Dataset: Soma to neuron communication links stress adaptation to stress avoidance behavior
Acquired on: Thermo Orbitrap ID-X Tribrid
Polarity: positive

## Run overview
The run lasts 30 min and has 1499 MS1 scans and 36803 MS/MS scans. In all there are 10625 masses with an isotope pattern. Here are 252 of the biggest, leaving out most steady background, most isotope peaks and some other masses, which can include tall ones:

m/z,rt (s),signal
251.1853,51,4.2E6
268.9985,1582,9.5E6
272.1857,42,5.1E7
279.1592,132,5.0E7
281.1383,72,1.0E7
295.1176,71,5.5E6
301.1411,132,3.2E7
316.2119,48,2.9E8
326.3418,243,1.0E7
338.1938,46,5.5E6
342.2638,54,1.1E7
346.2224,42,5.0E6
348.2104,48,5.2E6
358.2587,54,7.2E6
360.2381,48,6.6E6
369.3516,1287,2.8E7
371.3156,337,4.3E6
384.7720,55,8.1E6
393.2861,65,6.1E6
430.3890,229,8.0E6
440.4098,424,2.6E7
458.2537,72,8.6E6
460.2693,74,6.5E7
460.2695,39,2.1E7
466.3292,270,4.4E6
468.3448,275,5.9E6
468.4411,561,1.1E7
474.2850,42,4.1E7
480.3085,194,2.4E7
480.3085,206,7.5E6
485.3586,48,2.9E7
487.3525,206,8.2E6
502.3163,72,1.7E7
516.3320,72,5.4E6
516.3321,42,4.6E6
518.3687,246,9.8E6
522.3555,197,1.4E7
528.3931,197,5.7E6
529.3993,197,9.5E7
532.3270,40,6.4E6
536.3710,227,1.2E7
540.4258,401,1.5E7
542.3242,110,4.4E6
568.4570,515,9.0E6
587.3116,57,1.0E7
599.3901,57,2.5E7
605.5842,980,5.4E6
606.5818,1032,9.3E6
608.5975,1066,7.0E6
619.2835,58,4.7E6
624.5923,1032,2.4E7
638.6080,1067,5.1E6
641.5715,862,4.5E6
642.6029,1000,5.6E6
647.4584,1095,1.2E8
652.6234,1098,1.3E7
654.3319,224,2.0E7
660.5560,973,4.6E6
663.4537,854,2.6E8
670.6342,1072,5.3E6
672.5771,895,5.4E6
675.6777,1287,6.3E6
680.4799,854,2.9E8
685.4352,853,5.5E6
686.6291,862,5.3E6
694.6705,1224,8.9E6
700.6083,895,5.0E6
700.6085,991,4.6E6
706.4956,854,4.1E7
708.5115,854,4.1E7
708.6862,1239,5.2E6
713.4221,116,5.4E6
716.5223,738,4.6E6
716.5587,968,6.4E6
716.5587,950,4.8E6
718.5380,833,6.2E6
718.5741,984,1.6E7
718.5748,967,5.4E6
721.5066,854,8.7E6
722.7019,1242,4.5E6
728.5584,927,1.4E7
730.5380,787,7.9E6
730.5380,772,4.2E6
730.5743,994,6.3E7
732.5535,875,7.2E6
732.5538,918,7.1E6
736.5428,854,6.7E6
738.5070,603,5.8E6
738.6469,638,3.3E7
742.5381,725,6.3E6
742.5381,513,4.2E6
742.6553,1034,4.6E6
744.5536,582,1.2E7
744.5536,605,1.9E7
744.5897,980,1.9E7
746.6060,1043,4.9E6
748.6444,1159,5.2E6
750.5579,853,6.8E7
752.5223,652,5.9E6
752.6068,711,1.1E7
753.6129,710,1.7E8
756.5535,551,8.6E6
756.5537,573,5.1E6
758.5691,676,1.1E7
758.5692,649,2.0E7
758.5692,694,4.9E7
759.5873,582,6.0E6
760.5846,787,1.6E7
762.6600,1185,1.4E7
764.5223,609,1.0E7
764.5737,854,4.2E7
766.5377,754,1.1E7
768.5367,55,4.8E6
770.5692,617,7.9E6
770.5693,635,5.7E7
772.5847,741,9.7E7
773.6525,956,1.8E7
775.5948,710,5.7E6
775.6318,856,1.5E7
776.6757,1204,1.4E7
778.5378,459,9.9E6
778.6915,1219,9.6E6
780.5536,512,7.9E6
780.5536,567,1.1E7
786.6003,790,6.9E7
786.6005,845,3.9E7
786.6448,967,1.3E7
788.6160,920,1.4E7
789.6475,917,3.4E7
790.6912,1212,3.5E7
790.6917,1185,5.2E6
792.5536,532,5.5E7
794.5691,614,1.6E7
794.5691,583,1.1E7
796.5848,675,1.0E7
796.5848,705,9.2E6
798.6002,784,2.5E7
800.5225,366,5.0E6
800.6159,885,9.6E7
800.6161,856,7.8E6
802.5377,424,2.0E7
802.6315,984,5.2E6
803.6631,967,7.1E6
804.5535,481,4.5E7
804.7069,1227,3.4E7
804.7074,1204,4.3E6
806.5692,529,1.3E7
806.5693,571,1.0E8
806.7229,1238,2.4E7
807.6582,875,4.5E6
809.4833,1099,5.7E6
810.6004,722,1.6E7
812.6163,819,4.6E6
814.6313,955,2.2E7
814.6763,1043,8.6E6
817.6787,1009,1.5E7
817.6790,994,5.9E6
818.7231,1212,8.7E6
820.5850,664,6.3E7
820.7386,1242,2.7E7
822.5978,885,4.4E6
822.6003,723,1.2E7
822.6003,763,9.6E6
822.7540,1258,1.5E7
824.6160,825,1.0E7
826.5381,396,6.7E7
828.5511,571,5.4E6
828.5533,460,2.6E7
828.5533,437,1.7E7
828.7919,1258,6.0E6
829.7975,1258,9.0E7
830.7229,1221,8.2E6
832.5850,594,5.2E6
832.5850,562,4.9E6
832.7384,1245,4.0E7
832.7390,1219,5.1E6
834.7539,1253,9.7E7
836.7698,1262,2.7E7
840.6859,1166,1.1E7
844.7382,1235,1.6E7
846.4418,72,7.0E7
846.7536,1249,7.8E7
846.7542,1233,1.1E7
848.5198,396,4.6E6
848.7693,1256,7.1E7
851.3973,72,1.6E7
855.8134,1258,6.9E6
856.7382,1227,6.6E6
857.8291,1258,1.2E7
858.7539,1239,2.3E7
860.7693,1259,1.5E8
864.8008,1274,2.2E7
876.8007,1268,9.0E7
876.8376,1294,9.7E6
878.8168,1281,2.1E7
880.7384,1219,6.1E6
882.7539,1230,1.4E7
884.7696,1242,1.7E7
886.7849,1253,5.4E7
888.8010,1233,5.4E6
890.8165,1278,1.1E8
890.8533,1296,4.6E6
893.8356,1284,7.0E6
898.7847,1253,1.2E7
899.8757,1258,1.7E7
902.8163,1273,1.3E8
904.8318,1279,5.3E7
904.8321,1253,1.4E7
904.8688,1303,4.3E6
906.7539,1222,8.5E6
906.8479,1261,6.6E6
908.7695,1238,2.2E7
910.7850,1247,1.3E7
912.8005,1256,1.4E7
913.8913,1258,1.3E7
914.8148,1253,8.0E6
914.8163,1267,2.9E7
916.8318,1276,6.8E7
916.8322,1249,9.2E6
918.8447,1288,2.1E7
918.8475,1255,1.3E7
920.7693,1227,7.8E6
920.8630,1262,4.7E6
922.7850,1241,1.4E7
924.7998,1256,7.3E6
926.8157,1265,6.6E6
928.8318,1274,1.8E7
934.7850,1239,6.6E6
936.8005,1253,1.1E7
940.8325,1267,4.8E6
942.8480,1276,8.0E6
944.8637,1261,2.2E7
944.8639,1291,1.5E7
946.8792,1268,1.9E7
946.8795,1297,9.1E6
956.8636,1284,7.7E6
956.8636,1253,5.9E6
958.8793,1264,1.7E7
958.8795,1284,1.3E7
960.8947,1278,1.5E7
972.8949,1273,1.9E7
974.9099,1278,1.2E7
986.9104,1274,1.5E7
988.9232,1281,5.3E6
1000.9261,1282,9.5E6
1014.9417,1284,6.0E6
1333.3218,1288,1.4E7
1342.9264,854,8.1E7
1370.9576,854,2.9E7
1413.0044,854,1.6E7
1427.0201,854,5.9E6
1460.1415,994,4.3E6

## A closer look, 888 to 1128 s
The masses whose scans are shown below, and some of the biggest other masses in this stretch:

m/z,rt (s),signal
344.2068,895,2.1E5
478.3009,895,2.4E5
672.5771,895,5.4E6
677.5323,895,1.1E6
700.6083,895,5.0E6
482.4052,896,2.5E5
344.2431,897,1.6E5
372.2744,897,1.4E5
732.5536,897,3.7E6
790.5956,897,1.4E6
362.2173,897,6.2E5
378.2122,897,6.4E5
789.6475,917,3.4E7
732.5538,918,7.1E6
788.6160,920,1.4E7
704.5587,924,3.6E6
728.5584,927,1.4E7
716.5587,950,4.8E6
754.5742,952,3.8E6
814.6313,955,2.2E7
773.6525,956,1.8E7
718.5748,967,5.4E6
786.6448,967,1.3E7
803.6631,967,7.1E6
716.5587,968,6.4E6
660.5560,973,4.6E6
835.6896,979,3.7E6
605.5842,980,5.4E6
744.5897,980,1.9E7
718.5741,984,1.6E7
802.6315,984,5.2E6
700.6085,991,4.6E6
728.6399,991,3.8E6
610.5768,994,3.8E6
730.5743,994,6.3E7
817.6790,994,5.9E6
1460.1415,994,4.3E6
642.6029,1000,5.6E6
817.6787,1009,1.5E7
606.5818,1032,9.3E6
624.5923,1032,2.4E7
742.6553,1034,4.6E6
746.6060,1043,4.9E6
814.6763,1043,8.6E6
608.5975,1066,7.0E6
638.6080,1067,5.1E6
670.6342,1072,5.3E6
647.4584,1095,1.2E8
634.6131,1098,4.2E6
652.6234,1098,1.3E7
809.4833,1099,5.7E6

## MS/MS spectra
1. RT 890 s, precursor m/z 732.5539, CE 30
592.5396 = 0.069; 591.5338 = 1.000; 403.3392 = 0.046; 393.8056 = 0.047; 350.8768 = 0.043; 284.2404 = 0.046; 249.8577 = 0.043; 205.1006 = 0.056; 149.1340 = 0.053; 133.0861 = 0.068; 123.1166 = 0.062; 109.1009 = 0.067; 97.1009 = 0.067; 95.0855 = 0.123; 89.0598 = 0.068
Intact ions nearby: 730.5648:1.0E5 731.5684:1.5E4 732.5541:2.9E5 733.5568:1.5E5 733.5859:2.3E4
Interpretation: phosphatidylethanolamine; PE 35:1; C40H78NO8P; [M+H]+.

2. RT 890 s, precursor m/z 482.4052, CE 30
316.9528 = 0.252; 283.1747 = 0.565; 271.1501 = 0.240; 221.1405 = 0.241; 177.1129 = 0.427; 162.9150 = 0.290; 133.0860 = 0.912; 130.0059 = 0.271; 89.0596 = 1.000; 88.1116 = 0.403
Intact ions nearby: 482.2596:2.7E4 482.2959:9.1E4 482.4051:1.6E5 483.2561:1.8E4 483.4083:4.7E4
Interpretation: Composition C25H56NO7+; not identified further. (p = 0.98) Likely class: Organooxygen compounds.

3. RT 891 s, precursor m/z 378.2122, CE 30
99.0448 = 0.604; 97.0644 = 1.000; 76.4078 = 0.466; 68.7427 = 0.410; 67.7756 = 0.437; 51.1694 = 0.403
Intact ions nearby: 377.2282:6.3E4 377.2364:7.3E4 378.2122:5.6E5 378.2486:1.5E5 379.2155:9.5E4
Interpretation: Best ion formula, uncertain: C17H32NO8+. A better scan would help confirm this. Much of the strong signal is not assigned to this ion.

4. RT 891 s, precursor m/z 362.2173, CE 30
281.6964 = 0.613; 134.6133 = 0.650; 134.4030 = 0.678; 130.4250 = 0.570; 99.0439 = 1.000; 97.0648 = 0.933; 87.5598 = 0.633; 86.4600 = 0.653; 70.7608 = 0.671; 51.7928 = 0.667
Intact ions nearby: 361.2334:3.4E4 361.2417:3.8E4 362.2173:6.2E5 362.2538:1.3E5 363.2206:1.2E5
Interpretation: Fragment formulas: 99.0439 C5H7O2+, 97.0648 C6H9O+. Best ion formula, uncertain: C17H32NO7+. Much of the strong signal is not assigned to this ion.

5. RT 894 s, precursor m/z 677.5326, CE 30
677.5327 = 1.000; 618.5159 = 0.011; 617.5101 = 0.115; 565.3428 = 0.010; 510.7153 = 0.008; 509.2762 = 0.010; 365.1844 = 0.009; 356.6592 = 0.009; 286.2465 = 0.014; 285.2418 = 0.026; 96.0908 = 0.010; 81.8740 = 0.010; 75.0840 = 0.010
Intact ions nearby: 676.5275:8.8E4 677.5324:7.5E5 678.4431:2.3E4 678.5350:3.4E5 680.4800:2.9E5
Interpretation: Neutral losses: C2H4O2 to 617.5101. Ion C39H74NaO7+, likely [M+Na]+ of C39H74O7; structure open. Another ion of the same compound would help confirm this. (p = 0.71)

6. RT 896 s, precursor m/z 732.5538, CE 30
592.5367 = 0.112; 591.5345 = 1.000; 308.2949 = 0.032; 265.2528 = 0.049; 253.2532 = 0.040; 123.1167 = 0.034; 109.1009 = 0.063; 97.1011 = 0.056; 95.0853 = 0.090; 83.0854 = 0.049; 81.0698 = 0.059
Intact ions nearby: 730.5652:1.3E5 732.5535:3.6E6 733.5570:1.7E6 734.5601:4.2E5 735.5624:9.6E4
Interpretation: Lipid: PE 35:1 (C40H78NO8P, [M+H]+).

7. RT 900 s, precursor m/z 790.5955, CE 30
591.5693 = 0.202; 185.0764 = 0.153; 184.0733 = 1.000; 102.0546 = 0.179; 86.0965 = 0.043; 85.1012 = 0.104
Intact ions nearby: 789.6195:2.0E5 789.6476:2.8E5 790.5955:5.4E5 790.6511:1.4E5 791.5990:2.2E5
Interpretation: Best ion formula, uncertain: C43H85NO9P+. Another ion of the same compound would help confirm this. (p = 0.64)

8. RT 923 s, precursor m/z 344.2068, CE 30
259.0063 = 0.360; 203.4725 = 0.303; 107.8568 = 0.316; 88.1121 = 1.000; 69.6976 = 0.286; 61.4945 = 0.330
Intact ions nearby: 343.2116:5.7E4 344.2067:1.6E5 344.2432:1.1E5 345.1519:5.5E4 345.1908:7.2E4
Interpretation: Best ion formula, uncertain: C17H30NO6+. Another ion of the same compound would help confirm this. Much of the strong signal is not assigned to this ion. The spectrum may be mixed.

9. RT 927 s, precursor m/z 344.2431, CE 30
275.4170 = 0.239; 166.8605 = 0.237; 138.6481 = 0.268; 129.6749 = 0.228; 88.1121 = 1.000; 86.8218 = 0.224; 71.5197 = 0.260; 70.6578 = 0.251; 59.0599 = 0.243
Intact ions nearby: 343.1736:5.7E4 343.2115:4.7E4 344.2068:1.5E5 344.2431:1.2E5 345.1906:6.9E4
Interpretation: Best ion formula, uncertain: C18H34NO5+. A better scan would help confirm this. Much of the strong signal is not assigned to this ion. The spectrum may be mixed.

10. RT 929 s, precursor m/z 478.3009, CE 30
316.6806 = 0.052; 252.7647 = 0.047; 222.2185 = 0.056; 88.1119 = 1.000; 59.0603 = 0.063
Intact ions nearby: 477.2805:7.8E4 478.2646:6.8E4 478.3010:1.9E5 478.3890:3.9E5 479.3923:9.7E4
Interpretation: Low-mass fragments fit 88.1119 C5H14N+, 59.0603 C2H7N2+. The spectrum may be mixed.

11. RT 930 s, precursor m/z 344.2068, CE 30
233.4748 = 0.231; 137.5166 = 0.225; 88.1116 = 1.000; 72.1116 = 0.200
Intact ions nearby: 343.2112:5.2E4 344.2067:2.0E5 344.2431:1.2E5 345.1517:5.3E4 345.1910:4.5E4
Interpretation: Best ion formula, uncertain: C17H30NO6+. Another ion of the same compound would help confirm this. (p = 0.88)

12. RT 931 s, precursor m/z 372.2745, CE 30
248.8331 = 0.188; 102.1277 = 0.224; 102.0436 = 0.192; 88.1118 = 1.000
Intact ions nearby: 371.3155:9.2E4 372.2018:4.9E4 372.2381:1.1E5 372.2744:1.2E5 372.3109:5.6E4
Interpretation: Peaks explained: 102.1277 C6H16N+, 88.1118 C5H14N+. Best ion formula, uncertain: C20H38NO5+. (p = 0.68) The spectrum may be mixed.
Chance of each structure for C20H34O5 [M+NH4]+:
PGD1, CCCCCC(O)C=CC1C(=O)CC(O)C1CCCCCCC(=O)O, p=0.26
something else, p=0.74

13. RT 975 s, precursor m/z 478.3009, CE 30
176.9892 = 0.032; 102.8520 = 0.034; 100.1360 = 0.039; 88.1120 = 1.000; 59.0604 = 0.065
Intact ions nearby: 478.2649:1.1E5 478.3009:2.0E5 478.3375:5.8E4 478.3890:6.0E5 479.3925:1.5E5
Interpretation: Low-mass fragments fit 88.1120 C5H14N+, 59.0604 C2H7N2+. The spectrum may be mixed.

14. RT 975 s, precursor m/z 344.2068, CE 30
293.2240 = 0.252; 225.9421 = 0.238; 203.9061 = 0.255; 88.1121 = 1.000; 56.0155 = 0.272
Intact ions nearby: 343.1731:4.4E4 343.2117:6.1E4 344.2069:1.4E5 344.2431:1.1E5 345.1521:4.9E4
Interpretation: Best ion formula, uncertain: C17H30NO6+. Another ion of the same compound would help confirm this. Much of the strong signal is not assigned to this ion. The spectrum may be mixed.

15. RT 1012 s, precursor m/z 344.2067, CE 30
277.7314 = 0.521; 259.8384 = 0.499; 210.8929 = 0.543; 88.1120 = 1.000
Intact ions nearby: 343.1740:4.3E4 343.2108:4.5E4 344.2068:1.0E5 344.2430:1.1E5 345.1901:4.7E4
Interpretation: Best ion formula, uncertain: C17H30NO6+. Another ion of the same compound would help confirm this. Much of the strong signal is not assigned to this ion. The spectrum may be mixed.

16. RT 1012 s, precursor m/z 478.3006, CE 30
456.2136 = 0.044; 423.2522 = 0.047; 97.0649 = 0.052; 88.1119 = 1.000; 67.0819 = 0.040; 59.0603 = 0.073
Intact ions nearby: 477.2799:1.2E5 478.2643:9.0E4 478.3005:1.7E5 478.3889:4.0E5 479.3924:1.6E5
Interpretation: Low-mass fragments fit 97.0649 C6H9O+, 88.1119 C5H14N+, 59.0603 C2H7N2+. The spectrum may be mixed.

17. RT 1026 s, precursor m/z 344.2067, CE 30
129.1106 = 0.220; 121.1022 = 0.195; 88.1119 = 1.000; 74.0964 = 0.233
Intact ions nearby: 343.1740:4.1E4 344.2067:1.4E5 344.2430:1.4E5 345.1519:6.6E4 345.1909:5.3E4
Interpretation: Best ion formula, uncertain: C17H30NO6+. Another ion of the same compound would help confirm this. (p = 0.78) The spectrum may be mixed.

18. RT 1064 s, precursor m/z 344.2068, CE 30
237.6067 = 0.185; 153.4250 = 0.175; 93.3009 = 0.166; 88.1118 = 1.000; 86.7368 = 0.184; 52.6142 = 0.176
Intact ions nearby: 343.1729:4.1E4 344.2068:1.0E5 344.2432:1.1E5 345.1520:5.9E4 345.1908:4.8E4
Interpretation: Best ion formula, uncertain: C17H30NO6+. Another ion of the same compound would help confirm this. (p = 0.82) The spectrum may be mixed.

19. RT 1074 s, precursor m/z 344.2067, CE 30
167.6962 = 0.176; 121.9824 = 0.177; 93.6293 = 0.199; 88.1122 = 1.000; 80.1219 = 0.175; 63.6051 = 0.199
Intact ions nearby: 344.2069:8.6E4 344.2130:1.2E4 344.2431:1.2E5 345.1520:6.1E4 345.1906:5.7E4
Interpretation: Best ion formula, uncertain: C17H30NO6+. Another ion of the same compound would help confirm this. (p = 0.67) The spectrum may be mixed.

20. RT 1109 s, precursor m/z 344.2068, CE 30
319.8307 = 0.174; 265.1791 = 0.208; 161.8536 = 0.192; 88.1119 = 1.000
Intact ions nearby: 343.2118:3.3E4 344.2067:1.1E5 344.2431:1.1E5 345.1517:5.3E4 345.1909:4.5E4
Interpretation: Best ion formula, uncertain: C17H30NO6+. Another ion of the same compound would help confirm this. (p = 0.83) The spectrum may be mixed.

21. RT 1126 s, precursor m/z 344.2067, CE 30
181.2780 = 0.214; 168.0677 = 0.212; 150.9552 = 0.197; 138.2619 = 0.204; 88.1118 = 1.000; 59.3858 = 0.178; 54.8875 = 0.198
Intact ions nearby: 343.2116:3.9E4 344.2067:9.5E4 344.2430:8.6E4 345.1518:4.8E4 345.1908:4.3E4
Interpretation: Best ion formula, uncertain: C17H30NO6+. Another ion of the same compound would help confirm this. Much of the strong signal is not assigned to this ion. The spectrum may be mixed.

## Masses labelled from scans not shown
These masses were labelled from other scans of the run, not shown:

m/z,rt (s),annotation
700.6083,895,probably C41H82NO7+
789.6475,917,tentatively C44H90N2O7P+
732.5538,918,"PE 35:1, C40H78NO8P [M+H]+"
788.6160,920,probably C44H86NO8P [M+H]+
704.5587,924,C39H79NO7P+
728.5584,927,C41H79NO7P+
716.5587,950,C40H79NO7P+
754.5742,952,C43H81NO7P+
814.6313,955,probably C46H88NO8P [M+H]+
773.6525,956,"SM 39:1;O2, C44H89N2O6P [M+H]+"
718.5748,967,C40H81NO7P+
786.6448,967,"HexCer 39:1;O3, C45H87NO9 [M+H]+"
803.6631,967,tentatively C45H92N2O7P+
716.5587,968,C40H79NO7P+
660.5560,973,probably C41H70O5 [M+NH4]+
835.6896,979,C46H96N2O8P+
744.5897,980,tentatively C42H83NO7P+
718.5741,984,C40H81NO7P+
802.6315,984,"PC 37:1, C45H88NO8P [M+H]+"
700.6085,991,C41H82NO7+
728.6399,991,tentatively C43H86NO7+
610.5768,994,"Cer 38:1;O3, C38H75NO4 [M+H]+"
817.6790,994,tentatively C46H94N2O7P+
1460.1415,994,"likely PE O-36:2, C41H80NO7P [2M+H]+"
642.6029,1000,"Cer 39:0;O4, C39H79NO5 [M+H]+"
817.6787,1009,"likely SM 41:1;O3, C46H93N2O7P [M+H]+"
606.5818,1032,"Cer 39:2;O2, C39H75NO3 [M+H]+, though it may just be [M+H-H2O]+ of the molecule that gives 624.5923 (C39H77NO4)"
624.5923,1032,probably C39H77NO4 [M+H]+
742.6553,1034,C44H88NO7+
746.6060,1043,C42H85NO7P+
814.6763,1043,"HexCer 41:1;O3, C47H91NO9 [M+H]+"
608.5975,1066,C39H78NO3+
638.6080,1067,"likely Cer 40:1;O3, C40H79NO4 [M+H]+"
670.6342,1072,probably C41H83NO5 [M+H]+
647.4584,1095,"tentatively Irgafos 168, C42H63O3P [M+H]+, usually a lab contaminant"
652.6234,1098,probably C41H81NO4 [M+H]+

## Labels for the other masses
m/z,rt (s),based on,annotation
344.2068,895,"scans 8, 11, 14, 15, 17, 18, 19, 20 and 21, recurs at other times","tentatively C17H30NO6+ (the spectrum may be mixed) (perhaps background, or a peak's tail)"
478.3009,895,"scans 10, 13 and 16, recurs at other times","unknown (perhaps background, or a peak's tail)"
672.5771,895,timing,probably [M+NH4]+ of the molecule that gives 677.5323 (C39H74O7)
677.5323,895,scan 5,probably C39H74O7 [M+Na]+
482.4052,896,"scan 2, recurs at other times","C25H56NO7+ (perhaps background, or a peak's tail)"
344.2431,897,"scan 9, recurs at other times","tentatively C18H34NO5+ (the spectrum may be mixed) (perhaps background, or a peak's tail)"
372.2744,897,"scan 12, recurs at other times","tentatively C20H38NO5+ (the spectrum may be mixed) (perhaps background, or a peak's tail)"
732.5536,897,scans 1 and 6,"PE 35:1, C40H78NO8P [M+H]+"
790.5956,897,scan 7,tentatively C43H85NO9P+
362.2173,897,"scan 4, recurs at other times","tentatively C17H32NO7+ (the spectrum may be mixed) (perhaps background, or a peak's tail)"
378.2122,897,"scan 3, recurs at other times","tentatively C17H32NO8+ (the spectrum may be mixed) (perhaps background, or a peak's tail)"
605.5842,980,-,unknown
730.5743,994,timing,probably [M+H]+ of the molecule that gives 1460.1415 (likely PE O-36:2)
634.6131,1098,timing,probably [M+H-H2O]+ of the molecule that gives 652.6234 (C41H81NO4)
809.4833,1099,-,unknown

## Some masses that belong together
- At 895 s, 2 masses probably come from one molecule, C39H74O7: 677.5323 [M+Na]+ and 672.5771 [M+NH4]+.
- At 994 s, 2 masses probably come from one molecule, likely PE O-36:2 (C41H80NO7P): 1460.1415 [2M+H]+ and 730.5743 [M+H]+.
- At 1098 s, 2 masses probably come from one molecule, C41H81NO4: 652.6234 [M+H]+ and 634.6131 [M+H-H2O]+.